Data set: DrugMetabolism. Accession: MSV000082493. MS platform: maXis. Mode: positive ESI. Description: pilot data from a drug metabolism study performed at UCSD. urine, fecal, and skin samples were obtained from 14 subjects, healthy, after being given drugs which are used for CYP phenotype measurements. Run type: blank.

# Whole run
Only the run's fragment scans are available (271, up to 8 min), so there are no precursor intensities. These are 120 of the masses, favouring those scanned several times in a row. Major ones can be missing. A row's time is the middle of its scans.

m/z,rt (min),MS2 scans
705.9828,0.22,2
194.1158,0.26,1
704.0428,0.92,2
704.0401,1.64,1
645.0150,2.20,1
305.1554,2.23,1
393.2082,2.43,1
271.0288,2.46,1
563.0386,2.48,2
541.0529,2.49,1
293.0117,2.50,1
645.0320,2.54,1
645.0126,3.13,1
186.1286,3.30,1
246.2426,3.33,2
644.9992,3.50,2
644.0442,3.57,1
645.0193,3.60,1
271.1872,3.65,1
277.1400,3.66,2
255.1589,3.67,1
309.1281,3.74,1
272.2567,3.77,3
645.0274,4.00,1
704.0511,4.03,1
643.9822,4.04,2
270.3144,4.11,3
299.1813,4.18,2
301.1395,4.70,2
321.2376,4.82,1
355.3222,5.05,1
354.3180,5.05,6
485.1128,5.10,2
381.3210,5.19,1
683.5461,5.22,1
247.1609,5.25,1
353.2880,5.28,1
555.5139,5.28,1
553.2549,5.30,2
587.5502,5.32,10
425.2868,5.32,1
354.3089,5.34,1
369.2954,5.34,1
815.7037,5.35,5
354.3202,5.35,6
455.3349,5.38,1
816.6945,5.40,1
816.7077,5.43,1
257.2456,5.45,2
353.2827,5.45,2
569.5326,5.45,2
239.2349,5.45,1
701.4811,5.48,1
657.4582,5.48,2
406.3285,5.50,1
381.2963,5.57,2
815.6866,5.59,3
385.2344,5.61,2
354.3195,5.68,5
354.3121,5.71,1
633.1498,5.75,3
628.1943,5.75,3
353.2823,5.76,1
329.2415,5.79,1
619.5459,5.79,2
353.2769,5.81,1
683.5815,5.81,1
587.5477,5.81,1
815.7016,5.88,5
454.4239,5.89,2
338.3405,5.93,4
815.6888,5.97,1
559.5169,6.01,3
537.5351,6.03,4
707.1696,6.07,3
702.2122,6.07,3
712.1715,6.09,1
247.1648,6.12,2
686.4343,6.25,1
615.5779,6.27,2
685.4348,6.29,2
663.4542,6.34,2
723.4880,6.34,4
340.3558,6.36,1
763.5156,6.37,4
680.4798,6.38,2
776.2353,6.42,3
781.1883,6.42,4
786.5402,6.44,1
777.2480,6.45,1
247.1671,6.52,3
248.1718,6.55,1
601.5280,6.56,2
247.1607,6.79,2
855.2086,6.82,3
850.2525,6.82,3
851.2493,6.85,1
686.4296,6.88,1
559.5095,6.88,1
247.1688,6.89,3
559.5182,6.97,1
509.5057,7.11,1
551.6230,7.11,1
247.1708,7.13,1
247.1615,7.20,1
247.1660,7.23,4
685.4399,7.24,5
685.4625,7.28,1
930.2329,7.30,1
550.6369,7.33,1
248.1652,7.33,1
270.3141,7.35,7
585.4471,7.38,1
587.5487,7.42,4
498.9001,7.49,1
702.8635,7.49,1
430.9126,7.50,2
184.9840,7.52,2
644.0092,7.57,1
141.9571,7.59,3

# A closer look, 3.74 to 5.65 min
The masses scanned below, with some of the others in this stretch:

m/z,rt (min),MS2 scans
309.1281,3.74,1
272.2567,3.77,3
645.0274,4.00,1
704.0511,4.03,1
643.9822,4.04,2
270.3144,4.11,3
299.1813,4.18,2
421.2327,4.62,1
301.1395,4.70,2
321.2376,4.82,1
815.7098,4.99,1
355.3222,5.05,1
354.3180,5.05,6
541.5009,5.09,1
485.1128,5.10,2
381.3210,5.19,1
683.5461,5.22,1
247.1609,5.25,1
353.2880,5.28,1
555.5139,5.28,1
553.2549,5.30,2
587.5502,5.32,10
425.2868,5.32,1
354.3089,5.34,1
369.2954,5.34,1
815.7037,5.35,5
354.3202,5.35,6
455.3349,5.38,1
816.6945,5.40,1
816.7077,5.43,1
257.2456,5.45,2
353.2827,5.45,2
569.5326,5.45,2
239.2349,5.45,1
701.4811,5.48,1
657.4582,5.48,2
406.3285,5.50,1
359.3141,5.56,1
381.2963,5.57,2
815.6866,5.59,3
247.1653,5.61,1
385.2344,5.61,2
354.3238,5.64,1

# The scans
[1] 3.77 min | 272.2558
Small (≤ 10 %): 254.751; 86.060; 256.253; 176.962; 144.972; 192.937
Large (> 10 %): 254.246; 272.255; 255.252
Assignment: Composition C16H34NO2+; not identified further. This scan alone may not settle the call. Confidence 0.96.
Peak formulas, by exact mass: m/z 272.255 precursor; m/z 254.246 C16H32NO+ (H2O lost); m/z 86.060 C4H8NO+

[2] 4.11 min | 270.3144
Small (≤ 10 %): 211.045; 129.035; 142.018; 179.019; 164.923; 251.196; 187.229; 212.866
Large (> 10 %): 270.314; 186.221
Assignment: Ion formula probably C18H40N+.

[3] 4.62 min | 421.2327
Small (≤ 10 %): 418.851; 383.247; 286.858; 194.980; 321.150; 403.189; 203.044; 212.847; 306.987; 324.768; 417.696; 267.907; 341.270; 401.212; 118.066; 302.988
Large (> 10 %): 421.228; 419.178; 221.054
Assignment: Composition C18H39NaO7P+; not identified further. This scan alone may not settle the call.

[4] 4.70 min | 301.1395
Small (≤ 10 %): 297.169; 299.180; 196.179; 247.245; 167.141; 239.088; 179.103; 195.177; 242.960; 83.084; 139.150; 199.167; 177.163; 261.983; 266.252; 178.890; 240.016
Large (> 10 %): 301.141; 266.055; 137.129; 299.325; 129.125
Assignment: Ion formula probably C16H22NaO4+. This scan alone may not settle the call.

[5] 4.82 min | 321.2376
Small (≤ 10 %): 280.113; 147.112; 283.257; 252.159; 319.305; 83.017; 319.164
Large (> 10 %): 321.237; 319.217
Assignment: Composition C18H34NaO3+; not identified further. Another ion of the same compound would help confirm this.

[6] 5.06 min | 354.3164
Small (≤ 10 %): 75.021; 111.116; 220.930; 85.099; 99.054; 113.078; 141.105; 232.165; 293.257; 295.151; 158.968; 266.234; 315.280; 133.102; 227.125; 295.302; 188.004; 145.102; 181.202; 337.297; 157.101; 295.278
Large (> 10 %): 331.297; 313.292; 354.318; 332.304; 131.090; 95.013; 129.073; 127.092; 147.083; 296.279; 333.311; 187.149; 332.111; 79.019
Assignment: By mass alone: 157.101 C12H13+, 111.116 C8H15+, 85.099 C6H13+.

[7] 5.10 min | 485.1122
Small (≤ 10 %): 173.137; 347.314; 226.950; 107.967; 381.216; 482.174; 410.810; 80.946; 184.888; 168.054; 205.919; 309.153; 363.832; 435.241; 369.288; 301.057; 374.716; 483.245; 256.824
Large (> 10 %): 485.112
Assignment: Composition C23H21F3N2NaO3S+; not identified further. Another ion of the same compound would help confirm this.

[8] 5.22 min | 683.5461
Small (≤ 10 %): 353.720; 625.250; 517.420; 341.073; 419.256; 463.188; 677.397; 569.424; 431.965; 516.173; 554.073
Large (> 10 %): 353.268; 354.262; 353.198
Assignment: Ion formula probably C38H76NaO8+. This scan alone may not settle the call. Confidence 0.90.
Peak formulas, by exact mass: m/z 419.256 C19H40NaO8+

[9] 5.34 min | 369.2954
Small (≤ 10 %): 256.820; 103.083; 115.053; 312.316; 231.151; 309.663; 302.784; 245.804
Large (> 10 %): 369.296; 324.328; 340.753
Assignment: Composition C20H42NaO4+; not identified further. Another ion of the same compound would help confirm this.

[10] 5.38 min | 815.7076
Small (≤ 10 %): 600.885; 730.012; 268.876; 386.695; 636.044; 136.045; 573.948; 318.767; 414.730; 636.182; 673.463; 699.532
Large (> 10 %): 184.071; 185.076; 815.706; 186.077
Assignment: Probably SM 42:1;O2, C47H95N2O6P, as [M+H]+. This scan alone may not settle the call. Confidence 0.84.
Peak formulas, by exact mass: m/z 184.071 C5H15NO4P+

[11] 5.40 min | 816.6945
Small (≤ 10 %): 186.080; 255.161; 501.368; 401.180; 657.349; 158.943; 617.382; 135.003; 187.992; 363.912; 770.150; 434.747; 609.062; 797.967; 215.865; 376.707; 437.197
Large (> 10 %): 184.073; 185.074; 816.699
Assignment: A weak lead: SM 42:1;O2, C47H95N2O6P, [M+H]+. The selected precursor is its M+1 isotope peak. Confidence 0.55.

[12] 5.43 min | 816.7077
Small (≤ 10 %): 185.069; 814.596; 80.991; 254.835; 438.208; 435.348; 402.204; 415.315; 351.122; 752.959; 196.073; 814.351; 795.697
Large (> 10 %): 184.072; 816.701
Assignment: A weak lead: SM 42:1;O2, C47H95N2O6P, [M+H]+. The selected precursor is its M+1 isotope peak. Confidence 0.52.

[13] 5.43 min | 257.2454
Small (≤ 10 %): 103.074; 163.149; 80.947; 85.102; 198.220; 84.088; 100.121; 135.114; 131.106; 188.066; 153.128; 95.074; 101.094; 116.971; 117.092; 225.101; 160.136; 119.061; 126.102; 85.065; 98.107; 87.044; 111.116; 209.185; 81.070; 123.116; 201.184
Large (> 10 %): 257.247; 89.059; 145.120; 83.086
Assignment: Ion formula probably C16H33O2+. Confidence 0.86.
Peak formulas, by exact mass: m/z 257.247 precursor; m/z 201.184 C12H25O2+ (C4H8 lost); m/z 145.120 C8H17O2+; m/z 131.106 C7H15O2+; m/z 123.116 C9H15+; m/z 111.116 C8H15+; m/z 103.074 C5H11O2+; m/z 101.094 C6H13O+; m/z 87.044 C4H7O2+; m/z 85.102 C6H13+; m/z 85.065 C5H9O+; m/z 83.086 C6H11+; m/z 81.070 C6H9+
Candidates for C16H32O2 [M+H]+, with the chance of each: Methyl pentadecanoate, CCCCCCCCCCCCCCC(=O)OC (0.21); Palmitic acid, CCCCCCCCCCCCCCCC(=O)O (0.04); something else (0.75)

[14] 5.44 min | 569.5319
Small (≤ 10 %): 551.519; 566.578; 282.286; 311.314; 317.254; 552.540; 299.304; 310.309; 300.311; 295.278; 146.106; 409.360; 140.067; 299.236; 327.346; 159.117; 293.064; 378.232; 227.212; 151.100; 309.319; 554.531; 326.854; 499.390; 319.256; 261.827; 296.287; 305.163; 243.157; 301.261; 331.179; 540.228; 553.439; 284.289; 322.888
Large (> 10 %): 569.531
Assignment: Losses from the precursor: H2O to 551.519. By mass alone: 159.117 C12H15+.

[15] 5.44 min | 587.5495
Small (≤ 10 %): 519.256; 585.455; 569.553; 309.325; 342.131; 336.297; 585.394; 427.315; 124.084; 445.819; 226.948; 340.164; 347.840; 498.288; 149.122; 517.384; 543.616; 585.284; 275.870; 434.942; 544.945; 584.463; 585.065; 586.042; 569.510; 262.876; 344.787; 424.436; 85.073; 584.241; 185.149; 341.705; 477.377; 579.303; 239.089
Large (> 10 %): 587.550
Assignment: Composition C36H72N2NaO2+; not identified further. Another ion of the same compound would help confirm this.

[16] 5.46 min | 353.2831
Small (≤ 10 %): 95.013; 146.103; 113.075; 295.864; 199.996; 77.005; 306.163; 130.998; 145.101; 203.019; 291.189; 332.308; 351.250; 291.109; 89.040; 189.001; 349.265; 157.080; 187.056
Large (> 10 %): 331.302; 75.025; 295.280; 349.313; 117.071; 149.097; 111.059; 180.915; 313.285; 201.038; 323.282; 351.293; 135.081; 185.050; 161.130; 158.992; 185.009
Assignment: By mass alone: 145.101 C11H13+, 95.013 C5H3O2+.

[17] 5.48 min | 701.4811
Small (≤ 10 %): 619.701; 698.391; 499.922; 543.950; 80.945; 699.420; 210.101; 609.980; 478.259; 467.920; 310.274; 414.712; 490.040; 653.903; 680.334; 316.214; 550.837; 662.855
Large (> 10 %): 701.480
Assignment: Ion formula probably C36H70NaO11+. This scan alone may not settle the call.

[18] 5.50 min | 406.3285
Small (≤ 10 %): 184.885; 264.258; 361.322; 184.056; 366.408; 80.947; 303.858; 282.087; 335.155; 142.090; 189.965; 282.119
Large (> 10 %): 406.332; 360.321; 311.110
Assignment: Ion formula probably C25H44NO3+. This scan alone may not settle the call. Confidence 0.75.
Peak formulas, by exact mass: m/z 406.332 precursor; m/z 360.321 C24H42NO+ (CH2O2 lost)
Candidates for C25H43NO3 [M+H]+, with the chance of each: 2-(hexadecylamino)-3-(4-hydroxyphenyl)propanoic acid, CCCCCCCCCCCCCCCCNC(Cc1ccc(O)cc1)C(=O)O (0.08); 2-(1-methyl-4-octadecanoylpyrrol-2-yl)acetic acid, CCCCCCCCCCCCCCCCCC(=O)c1cc(CC(=O)O)n(C)c1 (0.04); something else (0.88)

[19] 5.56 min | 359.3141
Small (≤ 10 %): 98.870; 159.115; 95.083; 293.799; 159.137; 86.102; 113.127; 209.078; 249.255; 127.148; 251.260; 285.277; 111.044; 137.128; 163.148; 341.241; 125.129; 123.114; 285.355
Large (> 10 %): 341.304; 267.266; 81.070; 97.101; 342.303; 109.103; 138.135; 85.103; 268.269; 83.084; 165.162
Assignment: Probably MG 18:0, C21H42O4, as [M+H]+. Confidence 0.74.
Peak formulas, by exact mass: m/z 341.304 C21H41O3+ (H2O lost); m/z 285.277 C18H37O2+ (C3H6O2 lost); m/z 267.266 C18H35O+ (C3H8O3 lost); m/z 249.255 C18H33+; m/z 165.162 C12H21+; m/z 163.148 C12H19+; m/z 159.137 C9H19O2+; m/z 159.115 C12H15+; m/z 127.148 C9H19+; m/z 111.044 C6H7O2+; m/z 97.101 C7H13+; m/z 83.084 C6H11+; m/z 81.070 C6H9+

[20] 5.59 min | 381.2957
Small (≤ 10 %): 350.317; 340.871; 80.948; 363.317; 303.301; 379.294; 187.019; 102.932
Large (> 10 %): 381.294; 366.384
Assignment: Comes out with scan 19, and together they fit one molecule, C21H42O4, as [M+H]+ there and [M+Na]+ here. That would make the ion C21H42NaO4+.

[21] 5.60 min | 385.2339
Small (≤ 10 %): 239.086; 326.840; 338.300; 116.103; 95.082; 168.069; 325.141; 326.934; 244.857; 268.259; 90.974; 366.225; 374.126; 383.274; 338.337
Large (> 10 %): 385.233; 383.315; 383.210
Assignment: Composition C22H34NaO4+; not identified further. Another ion of the same compound would help confirm this.

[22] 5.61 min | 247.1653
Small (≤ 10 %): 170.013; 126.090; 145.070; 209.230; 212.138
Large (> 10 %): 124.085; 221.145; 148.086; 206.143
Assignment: Ion formula probably C12H19N6+. This scan alone may not settle the call. Confidence 0.90.
Peak formulas, by exact mass: m/z 148.086 C8H10N3+ (C4H9N3 lost); m/z 124.085 C6H10N3+

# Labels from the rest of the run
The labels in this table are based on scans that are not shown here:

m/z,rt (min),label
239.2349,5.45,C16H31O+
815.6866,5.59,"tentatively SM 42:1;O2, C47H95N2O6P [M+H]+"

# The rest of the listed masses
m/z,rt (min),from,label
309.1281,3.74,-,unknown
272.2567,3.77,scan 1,probably C16H34NO2+
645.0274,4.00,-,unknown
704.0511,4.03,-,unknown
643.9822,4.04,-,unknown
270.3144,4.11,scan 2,tentatively C18H40N+
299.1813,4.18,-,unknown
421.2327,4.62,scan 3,probably C18H39NaO7P+
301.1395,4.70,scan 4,tentatively C16H22NaO4+
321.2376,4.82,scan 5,probably C18H34NaO3+
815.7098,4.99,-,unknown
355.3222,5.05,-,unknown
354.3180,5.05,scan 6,unknown
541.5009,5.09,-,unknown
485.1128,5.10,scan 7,probably C23H21F3N2NaO3S+
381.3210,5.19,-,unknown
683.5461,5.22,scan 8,tentatively C38H76NaO8+
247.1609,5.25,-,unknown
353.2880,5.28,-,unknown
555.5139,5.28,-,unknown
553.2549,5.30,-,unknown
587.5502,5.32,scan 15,probably C36H72N2NaO2+
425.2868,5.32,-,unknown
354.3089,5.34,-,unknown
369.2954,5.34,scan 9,probably C20H42NaO4+
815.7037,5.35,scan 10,"likely SM 42:1;O2, C47H95N2O6P [M+H]+"
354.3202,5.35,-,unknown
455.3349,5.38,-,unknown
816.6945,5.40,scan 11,perhaps an isotope peak of C47H96N2O6P+
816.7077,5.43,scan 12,perhaps an isotope peak of C47H96N2O6P+
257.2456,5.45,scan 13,tentatively C16H33O2+
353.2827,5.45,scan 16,unknown
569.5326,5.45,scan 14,unknown
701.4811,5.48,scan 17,tentatively C36H70NaO11+
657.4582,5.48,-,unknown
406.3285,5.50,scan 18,tentatively C25H44NO3+
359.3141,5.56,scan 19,"likely MG 18:0, C21H42O4 [M+H]+"
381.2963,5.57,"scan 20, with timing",probably [M+Na]+ of the molecule that gives 359.3141 (likely MG 18:0)
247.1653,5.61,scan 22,tentatively C12H19N6+
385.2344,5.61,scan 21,probably C22H34NaO4+
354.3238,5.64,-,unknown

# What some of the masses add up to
- At 5.56 min, 2 masses probably come from one molecule, likely MG 18:0 (C21H42O4): 359.3141 [M+H]+ and 381.2963 [M+Na]+.